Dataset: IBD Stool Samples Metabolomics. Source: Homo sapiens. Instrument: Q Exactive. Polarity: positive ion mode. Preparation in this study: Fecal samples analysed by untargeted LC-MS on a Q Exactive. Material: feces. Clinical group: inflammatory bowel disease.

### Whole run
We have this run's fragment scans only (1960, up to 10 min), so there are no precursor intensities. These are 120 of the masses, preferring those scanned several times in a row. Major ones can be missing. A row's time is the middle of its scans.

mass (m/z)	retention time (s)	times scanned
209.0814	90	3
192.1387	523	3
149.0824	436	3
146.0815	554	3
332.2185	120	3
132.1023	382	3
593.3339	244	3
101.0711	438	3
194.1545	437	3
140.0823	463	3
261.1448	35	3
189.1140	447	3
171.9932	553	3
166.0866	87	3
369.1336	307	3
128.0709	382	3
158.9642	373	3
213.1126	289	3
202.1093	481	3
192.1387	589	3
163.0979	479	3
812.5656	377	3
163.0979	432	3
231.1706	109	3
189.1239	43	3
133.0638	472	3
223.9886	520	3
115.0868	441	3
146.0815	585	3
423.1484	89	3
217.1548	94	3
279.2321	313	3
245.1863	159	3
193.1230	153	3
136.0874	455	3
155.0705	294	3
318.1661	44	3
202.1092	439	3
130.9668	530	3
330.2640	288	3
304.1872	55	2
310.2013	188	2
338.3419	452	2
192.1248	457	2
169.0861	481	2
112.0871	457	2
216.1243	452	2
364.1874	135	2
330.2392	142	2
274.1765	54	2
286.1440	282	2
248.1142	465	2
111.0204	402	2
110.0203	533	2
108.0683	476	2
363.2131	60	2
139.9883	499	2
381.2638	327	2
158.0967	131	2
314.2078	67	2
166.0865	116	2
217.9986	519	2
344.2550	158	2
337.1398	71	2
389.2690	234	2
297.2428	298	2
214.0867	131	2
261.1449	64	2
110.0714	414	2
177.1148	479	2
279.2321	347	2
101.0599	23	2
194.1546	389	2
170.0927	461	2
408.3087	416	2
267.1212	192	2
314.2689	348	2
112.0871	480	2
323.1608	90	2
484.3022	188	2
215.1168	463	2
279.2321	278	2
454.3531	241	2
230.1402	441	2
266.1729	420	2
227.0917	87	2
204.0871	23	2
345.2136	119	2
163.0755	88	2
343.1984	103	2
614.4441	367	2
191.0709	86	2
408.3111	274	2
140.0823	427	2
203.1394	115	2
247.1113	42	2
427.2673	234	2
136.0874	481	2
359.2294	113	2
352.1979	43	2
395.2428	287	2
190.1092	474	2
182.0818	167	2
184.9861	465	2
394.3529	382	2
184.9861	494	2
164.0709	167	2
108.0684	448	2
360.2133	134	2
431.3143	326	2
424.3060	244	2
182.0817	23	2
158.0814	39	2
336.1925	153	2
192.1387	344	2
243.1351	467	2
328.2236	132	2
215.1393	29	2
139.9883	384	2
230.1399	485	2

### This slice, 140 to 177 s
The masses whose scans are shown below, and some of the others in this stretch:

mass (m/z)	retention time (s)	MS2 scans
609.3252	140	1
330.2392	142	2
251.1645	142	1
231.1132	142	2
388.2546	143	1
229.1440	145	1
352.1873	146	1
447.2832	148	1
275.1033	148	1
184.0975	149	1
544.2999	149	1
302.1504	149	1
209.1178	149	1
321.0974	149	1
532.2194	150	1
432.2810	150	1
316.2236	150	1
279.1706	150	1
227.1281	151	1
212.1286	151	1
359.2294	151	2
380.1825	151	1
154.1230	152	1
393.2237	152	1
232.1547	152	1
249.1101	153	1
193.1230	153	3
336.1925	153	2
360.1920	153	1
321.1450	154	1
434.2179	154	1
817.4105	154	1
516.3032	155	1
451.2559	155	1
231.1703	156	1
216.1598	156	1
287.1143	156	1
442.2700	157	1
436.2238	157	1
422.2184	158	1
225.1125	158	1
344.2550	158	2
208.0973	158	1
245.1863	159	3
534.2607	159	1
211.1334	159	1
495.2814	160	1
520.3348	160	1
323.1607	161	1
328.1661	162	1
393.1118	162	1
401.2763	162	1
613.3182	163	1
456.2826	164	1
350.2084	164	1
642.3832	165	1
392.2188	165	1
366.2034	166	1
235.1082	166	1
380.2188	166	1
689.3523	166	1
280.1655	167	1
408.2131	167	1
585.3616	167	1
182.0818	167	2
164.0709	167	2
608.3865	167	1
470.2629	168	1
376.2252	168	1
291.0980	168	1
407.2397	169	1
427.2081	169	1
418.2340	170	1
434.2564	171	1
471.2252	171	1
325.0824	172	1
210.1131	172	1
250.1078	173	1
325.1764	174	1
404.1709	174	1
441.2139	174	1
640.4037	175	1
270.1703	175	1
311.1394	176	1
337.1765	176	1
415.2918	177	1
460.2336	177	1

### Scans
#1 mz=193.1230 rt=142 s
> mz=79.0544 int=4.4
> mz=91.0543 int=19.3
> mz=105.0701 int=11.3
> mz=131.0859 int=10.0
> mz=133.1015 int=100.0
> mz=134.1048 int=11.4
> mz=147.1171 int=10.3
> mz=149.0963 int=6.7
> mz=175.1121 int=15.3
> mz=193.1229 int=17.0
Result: Composition C12H17O2+; not identified further. (p = 1.00).
Peak assignments:
- 193.1229: precursor
- 175.1121: C12H15O+ (loss of H2O)
- 149.0963: C10H13O+ (loss of C2H4O)
- 147.1171: C11H15+ (loss of CH2O2)
- 133.1015: C10H13+ (loss of C2H4O2)
- 131.0859: C10H11+ (loss of C2H6O2)
- 105.0701: C8H9+ (loss of C4H8O2)
- 91.0543: C7H7+
- 79.0544: C6H7+

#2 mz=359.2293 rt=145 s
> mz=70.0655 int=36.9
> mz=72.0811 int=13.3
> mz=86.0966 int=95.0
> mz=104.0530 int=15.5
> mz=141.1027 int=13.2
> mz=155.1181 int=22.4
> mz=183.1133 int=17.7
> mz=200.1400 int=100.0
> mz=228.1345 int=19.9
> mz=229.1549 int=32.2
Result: [M+H]+ of C16H30N4O5; a weak lead is Asn-Leu-Ile, CCC(C)C(NC(=O)C(CC(C)C)NC(=O)C(N)CC(N)=O)C(=O)O or something close to it. (p = 0.52). Likely class: Polypeptides.
Peak assignments:
- 229.1549: C11H21N2O3+
- 228.1345: C10H18N3O3+
- 200.1400: C9H18N3O2+
- 183.1133: C9H15N2O2+
- 155.1181: C8H15N2O+
- 141.1027: C7H13N2O+
- 86.0966: C5H12N+
- 72.0811: C4H10N+
- 70.0655: C4H8N+

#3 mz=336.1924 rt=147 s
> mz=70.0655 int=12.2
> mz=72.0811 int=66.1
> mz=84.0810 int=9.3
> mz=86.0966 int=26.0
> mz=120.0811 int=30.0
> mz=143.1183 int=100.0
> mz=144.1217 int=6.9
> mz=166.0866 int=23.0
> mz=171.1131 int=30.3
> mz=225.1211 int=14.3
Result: [M+H]+ of C17H25N3O4; a weak lead is Ala-Val-Phe, CC(N)C(=O)NC(C(=O)NC(Cc1ccccc1)C(=O)O)C(C)C or something close to it. (p = 0.53). Likely class: Polypeptides.
Peak assignments:
- 171.1131: C8H15N2O2+
- 166.0866: C9H12NO2+
- 143.1183: C7H15N2O+
- 120.0811: C8H10N+
- 86.0966: C5H12N+
- 84.0810: C5H10N+
- 72.0811: C4H10N+
- 70.0655: C4H8N+
Candidates for C17H25N3O4 [M+H]+, with the chance of each:
- 25% Ala-Val-Phe, CC(N)C(=O)NC(C(=O)NC(Cc1ccccc1)C(=O)O)C(C)C
- 7% Val-Ala-Phe, CC(NC(=O)C(N)C(C)C)C(=O)NC(Cc1ccccc1)C(=O)O
- 68% other

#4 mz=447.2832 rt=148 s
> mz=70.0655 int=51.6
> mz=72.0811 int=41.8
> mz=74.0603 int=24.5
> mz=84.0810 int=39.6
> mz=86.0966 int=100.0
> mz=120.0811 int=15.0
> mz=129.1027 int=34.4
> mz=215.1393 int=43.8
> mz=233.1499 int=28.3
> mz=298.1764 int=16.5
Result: C20H39N4O7+; most likely C20H38N4O7 as [M+H]+. No structure assigned. (p = 0.84).
Peak assignments:
- 298.1764: C14H24N3O4+
- 233.1499: C10H21N2O4+
- 215.1393: C10H19N2O3+
- 129.1027: C6H13N2O+
- 120.0811: C8H10N+
- 86.0966: C5H12N+
- 84.0810: C5H10N+
- 74.0603: C3H8NO+
- 72.0811: C4H10N+
- 70.0655: C4H8N+

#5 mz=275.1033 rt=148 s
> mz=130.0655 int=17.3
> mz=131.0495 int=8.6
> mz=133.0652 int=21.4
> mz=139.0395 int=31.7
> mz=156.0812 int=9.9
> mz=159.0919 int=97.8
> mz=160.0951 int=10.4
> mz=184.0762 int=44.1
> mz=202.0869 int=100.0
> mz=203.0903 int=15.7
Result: Formula C14H14N2O4 ([M+H]+), rings plus double bonds: 9. No structure assigned.
Peak assignments:
- 202.0869: C12H12NO2+ (loss of C2H3NO2)
- 184.0762: C12H10NO+ (loss of C2H5NO3)
- 159.0919: C10H11N2+
- 156.0812: C11H10N+
- 139.0395: C7H7O3+
- 133.0652: C9H9O+
- 131.0495: C9H7O+
- 130.0655: C9H8N+

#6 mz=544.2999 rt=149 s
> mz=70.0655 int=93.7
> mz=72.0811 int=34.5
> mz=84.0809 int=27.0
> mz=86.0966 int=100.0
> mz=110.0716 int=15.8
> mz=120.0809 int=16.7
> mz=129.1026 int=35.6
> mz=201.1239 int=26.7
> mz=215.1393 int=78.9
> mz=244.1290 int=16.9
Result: C24H42N5O9+; most likely C24H41N5O9 as [M+H]+. No structure assigned. (p = 0.70).
Peak assignments:
- 244.1290: C10H18N3O4+
- 215.1393: C10H19N2O3+
- 201.1239: C9H17N2O3+
- 129.1026: C6H13N2O+
- 120.0809: C8H10N+
- 110.0716: C5H8N3+
- 86.0966: C5H12N+
- 84.0809: C5H10N+
- 72.0811: C4H10N+
- 70.0655: C4H8N+

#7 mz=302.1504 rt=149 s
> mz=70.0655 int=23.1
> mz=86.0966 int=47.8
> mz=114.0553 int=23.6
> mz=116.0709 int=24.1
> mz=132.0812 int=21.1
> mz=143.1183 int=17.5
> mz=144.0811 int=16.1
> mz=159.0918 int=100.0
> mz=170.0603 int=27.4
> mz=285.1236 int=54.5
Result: Likely trp-pro, NC(Cc1c[nH]c2ccccc12)C(=O)N1CCCC1C(=O)O or a close isomer (C16H19N3O3, [M+H]+). (p = 0.80). Likely class: Carboxylic acids and derivatives.
Peak assignments:
- 285.1236: C16H17N2O3+ (loss of NH3)
- 170.0603: C11H8NO+
- 159.0918: C10H11N2+
- 144.0811: C10H10N+
- 143.1183: C7H15N2O+
- 132.0812: C9H10N+
- 116.0709: C5H10NO2+
- 114.0553: C5H8NO2+
- 86.0966: C5H12N+
- 70.0655: C4H8N+

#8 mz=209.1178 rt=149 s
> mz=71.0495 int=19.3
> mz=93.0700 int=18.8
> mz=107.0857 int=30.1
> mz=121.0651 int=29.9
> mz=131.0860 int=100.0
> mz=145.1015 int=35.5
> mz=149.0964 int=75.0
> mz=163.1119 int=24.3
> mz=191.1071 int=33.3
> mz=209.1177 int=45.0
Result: Composition C12H17O3+; not identified further. (p = 1.00).
Peak assignments:
- 209.1177: precursor
- 191.1071: C12H15O2+ (loss of H2O)
- 163.1119: C11H15O+ (loss of CH2O2)
- 149.0964: C10H13O+ (loss of C2H4O2)
- 145.1015: C11H13+ (loss of CH2O2 + H2O)
- 131.0860: C10H11+ (loss of C2H6O3)
- 121.0651: C8H9O+ (loss of C4H8O2)
- 107.0857: C8H11+
- 93.0700: C7H9+
- 71.0495: C4H7O+

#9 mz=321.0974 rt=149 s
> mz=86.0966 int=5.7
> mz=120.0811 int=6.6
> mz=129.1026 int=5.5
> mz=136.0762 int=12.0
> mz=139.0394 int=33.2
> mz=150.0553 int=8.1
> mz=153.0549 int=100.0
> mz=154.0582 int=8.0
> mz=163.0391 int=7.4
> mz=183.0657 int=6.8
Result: Small ions: 153.0549 C8H9O3+, 139.0394 C7H7O3+, 136.0762 C8H10NO+, 129.1026 C6H13N2O+, 120.0811 C8H10N+, 86.0966 C5H12N+.

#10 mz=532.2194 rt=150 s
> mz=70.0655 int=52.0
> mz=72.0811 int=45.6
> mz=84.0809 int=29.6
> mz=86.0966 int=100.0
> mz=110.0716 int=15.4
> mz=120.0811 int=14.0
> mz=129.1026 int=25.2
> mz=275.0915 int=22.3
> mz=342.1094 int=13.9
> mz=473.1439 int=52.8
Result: Small ions: 129.1026 C6H13N2O+, 120.0811 C8H10N+, 110.0716 C5H8N3+, 86.0966 C5H12N+, 84.0809 C5H10N+, 72.0811 C4H10N+, 70.0655 C4H8N+. Commonly read as 110.0716 (histidine immonium), 86.0966 (leucine or isoleucine immonium), 84.0809 (lysine or pipecolate immonium), though other structures fit.

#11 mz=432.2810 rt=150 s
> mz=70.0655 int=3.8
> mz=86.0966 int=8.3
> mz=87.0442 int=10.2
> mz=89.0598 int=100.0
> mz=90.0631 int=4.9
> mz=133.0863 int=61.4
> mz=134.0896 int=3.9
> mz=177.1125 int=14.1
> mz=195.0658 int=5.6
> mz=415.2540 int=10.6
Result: [M+NH4]+ of C18H38O10, probably Nonaethylene glycol, OCCOCCOCCOCCOCCOCCOCCOCCOCCO. (p = 0.86). Likely class: Organooxygen compounds.
Peak assignments:
- 415.2540: C18H39O10+ (loss of NH3)
- 195.0658: C10H11O4+
- 177.1125: C8H17O4+
- 133.0863: C6H13O3+
- 89.0598: C4H9O2+
- 87.0442: C4H7O2+
Candidates for C18H38O10 [M+NH4]+, with the chance of each:
- 86% Nonaethylene glycol, OCCOCCOCCOCCOCCOCCOCCOCCOCCO
- 14% other

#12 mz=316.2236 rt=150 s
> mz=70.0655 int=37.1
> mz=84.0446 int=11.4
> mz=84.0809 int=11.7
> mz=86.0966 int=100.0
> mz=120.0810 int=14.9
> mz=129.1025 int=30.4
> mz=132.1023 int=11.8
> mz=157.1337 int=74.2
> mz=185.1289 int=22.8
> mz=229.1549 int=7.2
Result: C15H30N3O4+; most likely C15H29N3O4 as [M+H]+. No structure assigned. (p = 0.96).
Peak assignments:
- 229.1549: C11H21N2O3+ (loss of C4H9NO)
- 185.1289: C9H17N2O2+
- 157.1337: C8H17N2O+
- 132.1023: C6H14NO2+
- 129.1025: C6H13N2O+
- 120.0810: C8H10N+
- 86.0966: C5H12N+
- 84.0809: C5H10N+
- 84.0446: C4H6NO+
- 70.0655: C4H8N+
Candidates for C15H29N3O4 [M+H]+, with the chance of each:
- 8% Ala-Ile-Ile, CCC(C)C(NC(=O)C(NC(=O)C(C)N)C(C)CC)C(=O)O
- 6% Ala-Ile-Leu, CCC(C)C(NC(=O)C(C)N)C(=O)NC(CC(C)C)C(=O)O
- 5% Ala-Leu-Ile, CCC(C)C(NC(=O)C(CC(C)C)NC(=O)C(C)N)C(=O)O
- 3% Ala-Leu-Leu, CC(C)CC(NC(=O)C(CC(C)C)NC(=O)C(C)N)C(=O)O
- 78% other

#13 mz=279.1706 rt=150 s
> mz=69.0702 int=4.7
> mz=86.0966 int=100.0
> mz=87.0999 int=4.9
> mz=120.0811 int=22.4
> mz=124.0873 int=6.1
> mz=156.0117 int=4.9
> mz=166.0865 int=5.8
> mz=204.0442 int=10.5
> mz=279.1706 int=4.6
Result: C15H23N2O3+; most likely C15H22N2O3 as [M+H]+. No structure assigned. (p = 0.97). Likely class: Carboxylic acids and derivatives.
Peak assignments:
- 279.1706: precursor
- 166.0865: C9H12NO2+
- 120.0811: C8H10N+
- 86.0966: C5H12N+
- 69.0702: C5H9+
Candidates for C15H22N2O3 [M+H]+, with the chance of each:
- 16% H-Ile-Phe, CCC(C)C(N)C(=O)NC(Cc1ccccc1)C(=O)O
- 12% H-Leu-Phe-OH, CC(C)CC(N)C(=O)NC(Cc1ccccc1)C(=O)O
- 72% other

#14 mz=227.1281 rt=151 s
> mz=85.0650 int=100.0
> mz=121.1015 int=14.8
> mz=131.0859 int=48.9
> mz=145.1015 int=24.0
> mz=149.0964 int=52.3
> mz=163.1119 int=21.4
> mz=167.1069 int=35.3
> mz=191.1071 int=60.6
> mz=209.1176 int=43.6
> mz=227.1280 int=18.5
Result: Formula C12H18O4, ion [M+H]+. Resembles 12-hydroxyjasmonic acid (O=C(O)CC1CCC(=O)C1CC=CCCO) but not peak for peak; possibly an isomer. Class: Lipids and lipid-like molecules / Fatty Acyls.
Peak assignments:
- 227.1280: precursor
- 209.1176: C12H17O3+ (loss of H2O)
- 191.1071: C12H15O2+ (loss of 2 H2O)
- 167.1069: C10H15O2+ (loss of C2H4O2)
- 163.1119: C11H15O+ (loss of CH2O2 + H2O)
- 149.0964: C10H13O+ (loss of C2H6O3)
- 145.1015: C11H13+
- 131.0859: C10H11+
- 85.0650: C5H9O+

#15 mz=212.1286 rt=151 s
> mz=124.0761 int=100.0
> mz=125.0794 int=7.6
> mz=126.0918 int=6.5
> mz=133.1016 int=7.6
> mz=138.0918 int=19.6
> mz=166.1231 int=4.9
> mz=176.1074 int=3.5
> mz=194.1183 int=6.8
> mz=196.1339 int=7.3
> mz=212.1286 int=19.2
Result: Composition C11H18NO3+; not identified further. (p = 1.00).
Peak assignments:
- 212.1286: precursor
- 194.1183: C11H16NO2+ (loss of H2O)
- 166.1231: C10H16NO+ (loss of CH2O2)
- 138.0918: C8H12NO+ (loss of C3H6O2)
- 133.1016: C10H13+ (loss of CH5NO3)
- 126.0918: C7H12NO+ (loss of C4H6O2)
- 124.0761: C7H10NO+ (loss of C4H8O2)

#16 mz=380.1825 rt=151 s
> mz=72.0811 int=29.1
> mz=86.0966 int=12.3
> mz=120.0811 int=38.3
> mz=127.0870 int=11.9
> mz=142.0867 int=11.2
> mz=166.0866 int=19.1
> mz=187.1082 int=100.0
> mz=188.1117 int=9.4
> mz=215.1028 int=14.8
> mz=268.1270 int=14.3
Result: [M+H]+ of C18H25N3O6; a weak lead is Asp-Val-Phe, CC(C)C(NC(=O)C(N)CC(=O)O)C(=O)NC(Cc1ccccc1)C(=O)O or something close to it. (p = 0.66). Likely class: Polypeptides.
Peak assignments:
- 215.1028: C9H15N2O4+
- 187.1082: C8H15N2O3+
- 166.0866: C9H12NO2+
- 142.0867: C7H12NO2+
- 127.0870: C6H11N2O+
- 120.0811: C8H10N+
- 86.0966: C5H12N+
- 72.0811: C4H10N+

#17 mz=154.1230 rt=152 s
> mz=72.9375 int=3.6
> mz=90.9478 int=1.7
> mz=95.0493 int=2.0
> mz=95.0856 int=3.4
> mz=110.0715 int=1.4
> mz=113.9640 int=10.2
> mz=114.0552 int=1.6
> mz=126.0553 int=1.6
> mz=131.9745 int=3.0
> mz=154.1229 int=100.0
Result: Tentative composition C9H16NO+.

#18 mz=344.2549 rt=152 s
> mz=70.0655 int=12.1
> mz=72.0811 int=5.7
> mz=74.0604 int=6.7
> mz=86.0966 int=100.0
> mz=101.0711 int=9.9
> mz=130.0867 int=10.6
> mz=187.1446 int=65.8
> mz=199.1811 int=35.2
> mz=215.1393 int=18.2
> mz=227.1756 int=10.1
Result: C17H34N3O4+; most likely C17H33N3O4 as [M+H]+. No structure assigned. (p = 0.99).
Peak assignments:
- 227.1756: C12H23N2O2+
- 215.1393: C10H19N2O3+
- 199.1811: C11H23N2O+
- 187.1446: C9H19N2O2+
- 130.0867: C6H12NO2+
- 101.0711: C4H9N2O+
- 86.0966: C5H12N+
- 74.0604: C3H8NO+
- 72.0811: C4H10N+
- 70.0655: C4H8N+
Candidates for C17H33N3O4 [M+H]+, with the chance of each:
- 5% Leu-Leu-Val, CC(C)CC(N)C(=O)NC(CC(C)C)C(=O)NC(C(=O)O)C(C)C
- 3% Ile-Leu-Val, CCC(C)C(N)C(=O)NC(CC(C)C)C(=O)NC(C(=O)O)C(C)C
- 3% Leu-Ile-Val, CCC(C)C(NC(=O)C(N)CC(C)C)C(=O)NC(C(=O)O)C(C)C
- 89% other

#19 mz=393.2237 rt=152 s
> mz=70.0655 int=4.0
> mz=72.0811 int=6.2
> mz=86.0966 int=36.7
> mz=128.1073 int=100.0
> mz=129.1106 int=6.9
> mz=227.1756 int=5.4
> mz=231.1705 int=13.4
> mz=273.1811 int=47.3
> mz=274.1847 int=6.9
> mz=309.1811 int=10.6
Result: C17H33N2O8+; most likely C17H32N2O8 as [M+H]+. No structure assigned. A better scan would help confirm this. (p = 0.78).
Peak assignments:
- 309.1811: C16H25N2O4+
- 273.1811: C13H25N2O4+
- 231.1705: C11H23N2O3+
- 227.1756: C12H23N2O2+
- 128.1073: C7H14NO+
- 86.0966: C5H12N+
- 72.0811: C4H10N+
- 70.0655: C4H8N+

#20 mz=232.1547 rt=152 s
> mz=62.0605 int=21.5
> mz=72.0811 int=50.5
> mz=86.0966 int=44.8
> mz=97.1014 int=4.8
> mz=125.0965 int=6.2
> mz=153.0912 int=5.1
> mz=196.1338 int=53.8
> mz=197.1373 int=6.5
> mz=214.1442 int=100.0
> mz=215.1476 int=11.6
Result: Composition C11H22NO4+; not identified further. (p = 0.99).
Peak assignments:
- 214.1442: C11H20NO3+ (loss of H2O)
- 196.1338: C11H18NO2+ (loss of 2 H2O)
- 153.0912: C9H13O2+
- 125.0965: C8H13O+
- 97.1014: C7H13+
- 86.0966: C5H12N+
- 72.0811: C4H10N+
- 62.0605: C2H8NO+

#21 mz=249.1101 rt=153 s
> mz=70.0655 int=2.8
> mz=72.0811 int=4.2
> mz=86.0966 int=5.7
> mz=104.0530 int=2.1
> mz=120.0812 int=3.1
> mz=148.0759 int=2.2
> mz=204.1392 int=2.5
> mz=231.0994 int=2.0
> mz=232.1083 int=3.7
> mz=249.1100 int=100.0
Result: Comes out with scan 14, and the two masses fit one molecule, C12H18O4, as [M+H]+ there and [M+Na]+ here. From this scan alone: Precursor loses H2O to 231.0994. Small ions: 120.0812 C8H10N+, 86.0966 C5H12N+, 72.0811 C4H10N+, 70.0655 C4H8N+. Commonly read as 120.0812 (phenylalanine immonium), 86.0966 (leucine or isoleucine immonium), 70.0655 (proline immonium), though other structures fit.

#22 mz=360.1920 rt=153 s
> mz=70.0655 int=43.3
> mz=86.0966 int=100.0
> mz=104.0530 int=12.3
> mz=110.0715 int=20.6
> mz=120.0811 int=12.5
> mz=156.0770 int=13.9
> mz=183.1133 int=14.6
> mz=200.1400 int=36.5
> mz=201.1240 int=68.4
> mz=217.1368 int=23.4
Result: [M+H]+ of C19H25N3O4; a weak lead is Phe-Pro-Pro, NC(Cc1ccccc1)C(=O)N1CCCC1C(=O)N1CCCC1C(=O)O or something close to it. (p = 0.68). Likely class: Polypeptides.
Peak assignments:
- 201.1240: C9H17N2O3+
- 200.1400: C9H18N3O2+
- 183.1133: C9H15N2O2+
- 156.0770: C6H10N3O2+
- 120.0811: C8H10N+
- 110.0715: C5H8N3+
- 86.0966: C5H12N+
- 70.0655: C4H8N+

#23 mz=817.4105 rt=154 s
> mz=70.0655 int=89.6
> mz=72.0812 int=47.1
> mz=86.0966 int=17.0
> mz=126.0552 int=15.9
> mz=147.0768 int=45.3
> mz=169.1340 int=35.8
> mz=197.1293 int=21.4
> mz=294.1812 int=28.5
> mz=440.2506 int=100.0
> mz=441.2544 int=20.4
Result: Tentative composition C38H57N8O12+. This ion alone may not settle the call. (p = 0.71).
Peak assignments:
- 294.1812: C15H24N3O3+
- 197.1293: C10H17N2O2+
- 169.1340: C9H17N2O+
- 147.0768: C5H11N2O3+
- 126.0552: C6H8NO2+
- 86.0966: C5H12N+
- 72.0812: C4H10N+
- 70.0655: C4H8N+

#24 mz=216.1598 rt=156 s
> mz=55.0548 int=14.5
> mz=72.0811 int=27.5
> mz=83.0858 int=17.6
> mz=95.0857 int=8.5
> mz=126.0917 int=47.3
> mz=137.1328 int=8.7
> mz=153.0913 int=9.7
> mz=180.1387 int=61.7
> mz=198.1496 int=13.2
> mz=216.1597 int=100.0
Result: Composition C11H22NO3+; not identified further. (p = 1.00).
Peak assignments:
- 216.1597: precursor
- 198.1496: C11H20NO2+ (loss of H2O)
- 180.1387: C11H18NO+ (loss of 2 H2O)
- 153.0913: C9H13O2+
- 137.1328: C10H17+ (loss of CH5NO3)
- 126.0917: C7H12NO+ (loss of C4H10O2)
- 95.0857: C7H11+
- 83.0858: C6H11+
- 72.0811: C4H10N+
- 55.0548: C4H7+

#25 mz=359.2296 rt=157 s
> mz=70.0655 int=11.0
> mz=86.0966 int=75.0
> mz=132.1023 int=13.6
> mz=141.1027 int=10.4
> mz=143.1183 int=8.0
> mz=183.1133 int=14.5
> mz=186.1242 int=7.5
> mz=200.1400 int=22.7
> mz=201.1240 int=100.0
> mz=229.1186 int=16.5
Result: [M+H]+ of C16H30N4O5; a weak lead is Asn-Ile-Leu, CCC(C)C(NC(=O)C(N)CC(N)=O)C(=O)NC(CC(C)C)C(=O)O or something close to it. (p = 0.52). Likely class: Polypeptides.
Peak assignments:
- 229.1186: C10H17N2O4+
- 201.1240: C9H17N2O3+
- 200.1400: C9H18N3O2+
- 186.1242: C8H16N3O2+
- 183.1133: C9H15N2O2+
- 143.1183: C7H15N2O+
- 141.1027: C7H13N2O+
- 132.1023: C6H14NO2+
- 86.0966: C5H12N+
- 70.0655: C4H8N+

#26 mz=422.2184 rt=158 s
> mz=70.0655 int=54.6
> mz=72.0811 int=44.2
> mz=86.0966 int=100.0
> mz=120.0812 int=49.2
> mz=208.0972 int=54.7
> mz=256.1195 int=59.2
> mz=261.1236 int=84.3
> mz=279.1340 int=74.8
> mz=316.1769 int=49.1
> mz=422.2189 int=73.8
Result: Composition C22H32NO7+; not identified further. A better scan would help confirm this. (p = 0.90).
Peak assignments:
- 422.2189: precursor
- 316.1769: C15H26NO6+
- 208.0972: C11H14NO3+

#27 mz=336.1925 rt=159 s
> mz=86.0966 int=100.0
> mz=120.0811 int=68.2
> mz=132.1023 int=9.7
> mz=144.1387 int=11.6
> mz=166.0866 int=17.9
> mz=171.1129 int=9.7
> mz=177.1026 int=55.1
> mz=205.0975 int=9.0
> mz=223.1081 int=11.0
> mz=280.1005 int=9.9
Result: [M+H]+ of C17H25N3O4; a weak lead is Leu-Gly-Phe, CC(C)CC(N)C(=O)NCC(=O)NC(Cc1ccccc1)C(=O)O or something close to it. (p = 0.51).
Peak assignments:
- 223.1081: C11H15N2O3+
- 205.0975: C11H13N2O2+
- 177.1026: C10H13N2O+
- 171.1129: C8H15N2O2+
- 166.0866: C9H12NO2+
- 144.1387: C8H18NO+
- 132.1023: C6H14NO2+
- 120.0811: C8H10N+
- 86.0966: C5H12N+
Candidates for C17H25N3O4 [M+H]+, with the chance of each:
- 14% Leu-Gly-Phe, CC(C)CC(N)C(=O)NCC(=O)NC(Cc1ccccc1)C(=O)O
- 6% Ile-Gly-Phe, CCC(C)C(N)C(=O)NCC(=O)NC(Cc1ccccc1)C(=O)O
- 5% Gly-Leu-Phe, CC(C)CC(NC(=O)CN)C(=O)NC(Cc1ccccc1)C(=O)O
- 75% other

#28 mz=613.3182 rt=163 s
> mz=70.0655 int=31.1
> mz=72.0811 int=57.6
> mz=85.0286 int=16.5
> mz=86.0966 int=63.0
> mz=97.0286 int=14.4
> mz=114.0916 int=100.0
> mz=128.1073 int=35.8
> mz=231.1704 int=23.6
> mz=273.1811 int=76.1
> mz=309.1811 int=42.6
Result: Small ions: 128.1073 C7H14NO+, 114.0916 C6H12NO+, 97.0286 C5H5O2+, 86.0966 C5H12N+, 85.0286 C4H5O2+, 72.0811 C4H10N+, 70.0655 C4H8N+. Commonly read as 86.0966 (leucine or isoleucine immonium), 70.0655 (proline immonium), though other structures fit. Tentative formulas, best first: C26H49N2O14+, score 0.38.

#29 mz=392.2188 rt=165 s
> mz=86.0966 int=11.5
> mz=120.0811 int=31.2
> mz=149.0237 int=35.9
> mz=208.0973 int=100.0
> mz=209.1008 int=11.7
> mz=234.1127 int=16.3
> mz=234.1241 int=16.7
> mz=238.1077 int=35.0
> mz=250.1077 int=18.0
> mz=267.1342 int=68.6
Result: Small ions: 120.0811 C8H10N+, 86.0966 C5H12N+. Commonly read as 120.0811 (phenylalanine immonium), though other structures fit. Tentative formulas, best first: C20H30N3O5+, score 0.49.

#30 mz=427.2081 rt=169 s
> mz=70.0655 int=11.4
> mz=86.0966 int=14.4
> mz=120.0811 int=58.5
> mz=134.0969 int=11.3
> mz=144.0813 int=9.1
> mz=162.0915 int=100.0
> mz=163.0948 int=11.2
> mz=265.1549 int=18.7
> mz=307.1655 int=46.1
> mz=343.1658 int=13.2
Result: Tentative composition C20H31N2O8+. (p = 0.51).
Peak assignments:
- 343.1658: C19H23N2O4+
- 307.1655: C16H23N2O4+
- 265.1549: C14H21N2O3+
- 162.0915: C10H12NO+
- 144.0813: C10H10N+
- 134.0969: C9H12N+
- 120.0811: C8H10N+
- 86.0966: C5H12N+
- 70.0655: C4H8N+

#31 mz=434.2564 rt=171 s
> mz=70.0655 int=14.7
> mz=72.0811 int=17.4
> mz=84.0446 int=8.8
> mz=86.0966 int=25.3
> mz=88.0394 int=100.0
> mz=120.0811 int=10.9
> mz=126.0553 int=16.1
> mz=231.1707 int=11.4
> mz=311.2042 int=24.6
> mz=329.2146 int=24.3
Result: Small ions: 126.0553 C6H8NO2+, 120.0811 C8H10N+, 88.0394 C3H6NO2+, 86.0966 C5H12N+, 84.0446 C4H6NO+, 72.0811 C4H10N+, 70.0655 C4H8N+. Commonly read as 86.0966 (leucine or isoleucine immonium), though other structures fit.

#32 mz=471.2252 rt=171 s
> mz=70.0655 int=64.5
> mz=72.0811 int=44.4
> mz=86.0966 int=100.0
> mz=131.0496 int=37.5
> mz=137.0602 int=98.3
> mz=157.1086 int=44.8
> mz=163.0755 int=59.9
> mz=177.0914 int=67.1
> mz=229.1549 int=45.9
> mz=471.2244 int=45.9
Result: Small ions: 157.1086 C6H13N4O+, 137.0602 C8H9O2+, 86.0966 C5H12N+, 72.0811 C4H10N+, 70.0655 C4H8N+. Commonly read as 86.0966 (leucine or isoleucine immonium), 70.0655 (proline immonium), though other structures fit.

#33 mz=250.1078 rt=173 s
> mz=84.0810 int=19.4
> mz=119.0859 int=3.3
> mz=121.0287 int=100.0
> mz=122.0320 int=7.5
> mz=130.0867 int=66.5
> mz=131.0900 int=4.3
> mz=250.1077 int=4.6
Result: Composition C13H16NO4+; not identified further. (p = 1.00).
Peak assignments:
- 250.1077: precursor
- 130.0867: C6H12NO2+
- 121.0287: C7H5O2+
- 84.0810: C5H10N+

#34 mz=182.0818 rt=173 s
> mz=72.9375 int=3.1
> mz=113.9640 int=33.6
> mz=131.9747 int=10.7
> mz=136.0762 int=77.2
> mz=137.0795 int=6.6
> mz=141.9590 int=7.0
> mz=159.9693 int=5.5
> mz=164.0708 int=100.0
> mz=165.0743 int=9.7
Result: C9H12NO3+; most likely C9H11NO3 as [M+H]+. No structure assigned. (p = 0.90).
Peak assignments:
- 164.0708: C9H10NO2+ (loss of H2O)
- 136.0762: C8H10NO+ (loss of CH2O2)

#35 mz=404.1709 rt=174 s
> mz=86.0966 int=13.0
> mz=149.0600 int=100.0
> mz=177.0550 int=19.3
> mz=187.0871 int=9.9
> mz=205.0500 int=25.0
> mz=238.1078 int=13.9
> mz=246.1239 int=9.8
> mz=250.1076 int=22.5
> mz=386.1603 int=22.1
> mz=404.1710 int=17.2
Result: Composition C21H26NO7+; not identified further. (p = 0.99).
Peak assignments:
- 404.1710: precursor
- 386.1603: C21H24NO6+ (loss of H2O)
- 250.1076: C13H16NO4+
- 238.1078: C12H16NO4+
- 205.0500: C11H9O4+
- 177.0550: C10H9O3+
- 149.0600: C9H9O2+
- 86.0966: C5H12N+

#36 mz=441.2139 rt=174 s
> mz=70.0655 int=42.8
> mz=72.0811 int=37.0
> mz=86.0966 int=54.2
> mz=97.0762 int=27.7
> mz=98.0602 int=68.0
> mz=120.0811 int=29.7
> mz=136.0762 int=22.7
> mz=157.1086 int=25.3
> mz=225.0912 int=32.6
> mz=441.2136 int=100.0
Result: C23H29N4O5+; most likely C23H28N4O5 as [M+H]+. No structure assigned. (p = 0.73).
Peak assignments:
- 441.2136: precursor
- 225.0912: C15H13O2+
- 157.1086: C6H13N4O+
- 136.0762: C8H10NO+
- 120.0811: C8H10N+
- 98.0602: C5H8NO+
- 97.0762: C5H9N2+
- 86.0966: C5H12N+
- 72.0811: C4H10N+
- 70.0655: C4H8N+
Candidates for C23H28N4O5 [M+H]+, with the chance of each:
- 13% N=C(N)NCCCCNC(=O)C1c2cc(CCC(=O)O)ccc2OC1c1ccc(O)cc1 (in silico)
- 3% N=C(N)NCCCCNC(=O)C1C(c2ccc(O)cc2)C(C(=O)O)C1c1ccc(O)cc1 (in silico)
- 84% other

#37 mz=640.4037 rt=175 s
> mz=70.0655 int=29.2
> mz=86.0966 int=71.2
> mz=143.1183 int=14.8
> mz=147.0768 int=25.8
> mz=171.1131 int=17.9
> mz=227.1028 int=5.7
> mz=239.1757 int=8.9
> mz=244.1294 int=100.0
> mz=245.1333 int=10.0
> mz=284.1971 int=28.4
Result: Composition C30H54N7O8+; not identified further. (p = 0.99).
Peak assignments:
- 284.1971: C14H26N3O3+
- 244.1294: C10H18N3O4+
- 239.1757: C13H23N2O2+
- 227.1028: C10H15N2O4+
- 171.1131: C8H15N2O2+
- 147.0768: C5H11N2O3+
- 143.1183: C7H15N2O+
- 86.0966: C5H12N+
- 70.0655: C4H8N+

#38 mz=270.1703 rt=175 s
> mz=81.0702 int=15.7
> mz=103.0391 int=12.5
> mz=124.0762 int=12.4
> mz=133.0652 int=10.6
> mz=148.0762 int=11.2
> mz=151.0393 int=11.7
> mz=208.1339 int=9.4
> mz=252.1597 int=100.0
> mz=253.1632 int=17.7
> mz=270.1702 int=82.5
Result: Tentative composition C14H24NO4+. (p = 0.86).
Peak assignments:
- 270.1702: precursor
- 252.1597: C14H22NO3+ (loss of H2O)
- 208.1339: C12H18NO2+ (loss of C2H6O2)
- 148.0762: C9H10NO+
- 133.0652: C9H9O+
- 124.0762: C7H10NO+
- 103.0391: C4H7O3+
- 81.0702: C6H9+

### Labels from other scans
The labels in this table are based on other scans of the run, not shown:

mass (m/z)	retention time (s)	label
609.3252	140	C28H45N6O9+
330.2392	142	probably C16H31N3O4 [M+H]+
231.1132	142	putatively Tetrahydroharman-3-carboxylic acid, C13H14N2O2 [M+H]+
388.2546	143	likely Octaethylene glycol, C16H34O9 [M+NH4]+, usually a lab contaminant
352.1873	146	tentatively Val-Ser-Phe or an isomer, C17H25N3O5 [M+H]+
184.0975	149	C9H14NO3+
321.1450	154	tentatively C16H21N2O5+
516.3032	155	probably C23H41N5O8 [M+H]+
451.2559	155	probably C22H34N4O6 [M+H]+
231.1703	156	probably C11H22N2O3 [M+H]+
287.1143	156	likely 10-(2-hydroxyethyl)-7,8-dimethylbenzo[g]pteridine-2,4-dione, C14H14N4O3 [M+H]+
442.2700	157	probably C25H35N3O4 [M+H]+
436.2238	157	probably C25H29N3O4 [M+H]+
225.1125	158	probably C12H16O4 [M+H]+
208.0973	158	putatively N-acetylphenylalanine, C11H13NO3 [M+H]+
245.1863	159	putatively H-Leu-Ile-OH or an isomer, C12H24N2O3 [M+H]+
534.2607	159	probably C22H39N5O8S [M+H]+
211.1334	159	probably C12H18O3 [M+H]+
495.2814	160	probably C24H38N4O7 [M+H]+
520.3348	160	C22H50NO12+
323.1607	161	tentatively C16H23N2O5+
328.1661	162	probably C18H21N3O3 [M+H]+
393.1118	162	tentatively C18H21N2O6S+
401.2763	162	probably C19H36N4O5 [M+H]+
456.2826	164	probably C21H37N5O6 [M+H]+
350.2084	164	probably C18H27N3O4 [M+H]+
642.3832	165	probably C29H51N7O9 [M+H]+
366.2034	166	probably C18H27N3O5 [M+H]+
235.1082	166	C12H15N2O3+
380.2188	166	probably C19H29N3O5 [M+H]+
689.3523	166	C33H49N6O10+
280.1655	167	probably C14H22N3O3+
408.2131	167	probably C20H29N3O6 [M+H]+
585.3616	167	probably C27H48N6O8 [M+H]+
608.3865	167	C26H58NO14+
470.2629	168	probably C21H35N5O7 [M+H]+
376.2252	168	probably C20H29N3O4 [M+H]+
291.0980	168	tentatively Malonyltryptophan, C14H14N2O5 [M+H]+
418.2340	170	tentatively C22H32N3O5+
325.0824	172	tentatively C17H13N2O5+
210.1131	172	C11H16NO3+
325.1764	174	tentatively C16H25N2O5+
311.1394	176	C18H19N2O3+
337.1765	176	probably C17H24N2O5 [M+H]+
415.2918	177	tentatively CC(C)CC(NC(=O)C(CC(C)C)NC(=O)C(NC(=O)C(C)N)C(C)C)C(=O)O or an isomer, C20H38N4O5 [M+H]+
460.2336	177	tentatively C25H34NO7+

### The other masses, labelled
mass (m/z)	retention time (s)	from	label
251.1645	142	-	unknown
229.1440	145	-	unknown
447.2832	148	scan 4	probably C20H38N4O7 [M+H]+
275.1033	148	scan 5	probably C14H14N2O4 [M+H]+
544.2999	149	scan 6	probably C24H41N5O9 [M+H]+
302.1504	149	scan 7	likely trp-pro or an isomer, C16H19N3O3 [M+H]+
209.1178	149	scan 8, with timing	probably [M+H-H2O]+ of the molecule that gives 227.1281 (tentatively 12-hydroxyjasmonic acid or an isomer)
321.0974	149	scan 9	unknown
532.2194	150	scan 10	unknown
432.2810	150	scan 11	likely Nonaethylene glycol, C18H38O10 [M+NH4]+, usually a lab contaminant
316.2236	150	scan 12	probably C15H29N3O4 [M+H]+
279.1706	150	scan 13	probably C15H22N2O3 [M+H]+
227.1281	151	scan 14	tentatively 12-hydroxyjasmonic acid or an isomer, C12H18O4 [M+H]+
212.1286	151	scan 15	C11H18NO3+
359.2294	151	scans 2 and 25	tentatively Asn-Leu-Ile or an isomer, C16H30N4O5 [M+H]+
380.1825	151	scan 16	tentatively Asp-Val-Phe or an isomer, C18H25N3O6 [M+H]+
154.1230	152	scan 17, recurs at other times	tentatively C9H16NO+ (perhaps background, or a peak's tail)
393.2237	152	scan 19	probably C17H32N2O8 [M+H]+
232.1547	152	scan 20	C11H22NO4+
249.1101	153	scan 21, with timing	probably [M+Na]+ of the molecule that gives 227.1281 (tentatively 12-hydroxyjasmonic acid or an isomer)
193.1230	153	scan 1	C12H17O2+
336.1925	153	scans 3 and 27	tentatively Ala-Val-Phe or an isomer, C17H25N3O4 [M+H]+
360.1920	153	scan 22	tentatively Phe-Pro-Pro or an isomer, C19H25N3O4 [M+H]+
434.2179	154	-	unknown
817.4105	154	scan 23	tentatively C38H57N8O12+
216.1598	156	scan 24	C11H22NO3+
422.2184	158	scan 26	probably C22H32NO7+
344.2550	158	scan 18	probably C17H33N3O4 [M+H]+
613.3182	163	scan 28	unknown
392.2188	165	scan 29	unknown
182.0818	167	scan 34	probably C9H11NO3 [M+H]+
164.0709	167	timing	probably [M+H-H2O]+ of the molecule that gives 182.0818 (C9H11NO3)
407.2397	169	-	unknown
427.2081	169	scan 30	tentatively C20H31N2O8+
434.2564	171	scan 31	unknown
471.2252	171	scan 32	unknown
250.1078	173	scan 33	C13H16NO4+
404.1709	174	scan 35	C21H26NO7+
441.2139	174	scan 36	probably C23H28N4O5 [M+H]+
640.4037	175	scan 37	C30H54N7O8+
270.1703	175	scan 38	tentatively C14H24NO4+

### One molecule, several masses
- At 151 s, 3 masses probably come from one molecule, tentatively 12-hydroxyjasmonic acid or an isomer (C12H18O4): 227.1281 [M+H]+, 249.1101 [M+Na]+ and 209.1178 [M+H-H2O]+.
- At 167 s, 2 masses probably come from one molecule, C9H11NO3: 182.0818 [M+H]+ and 164.0709 [M+H-H2O]+.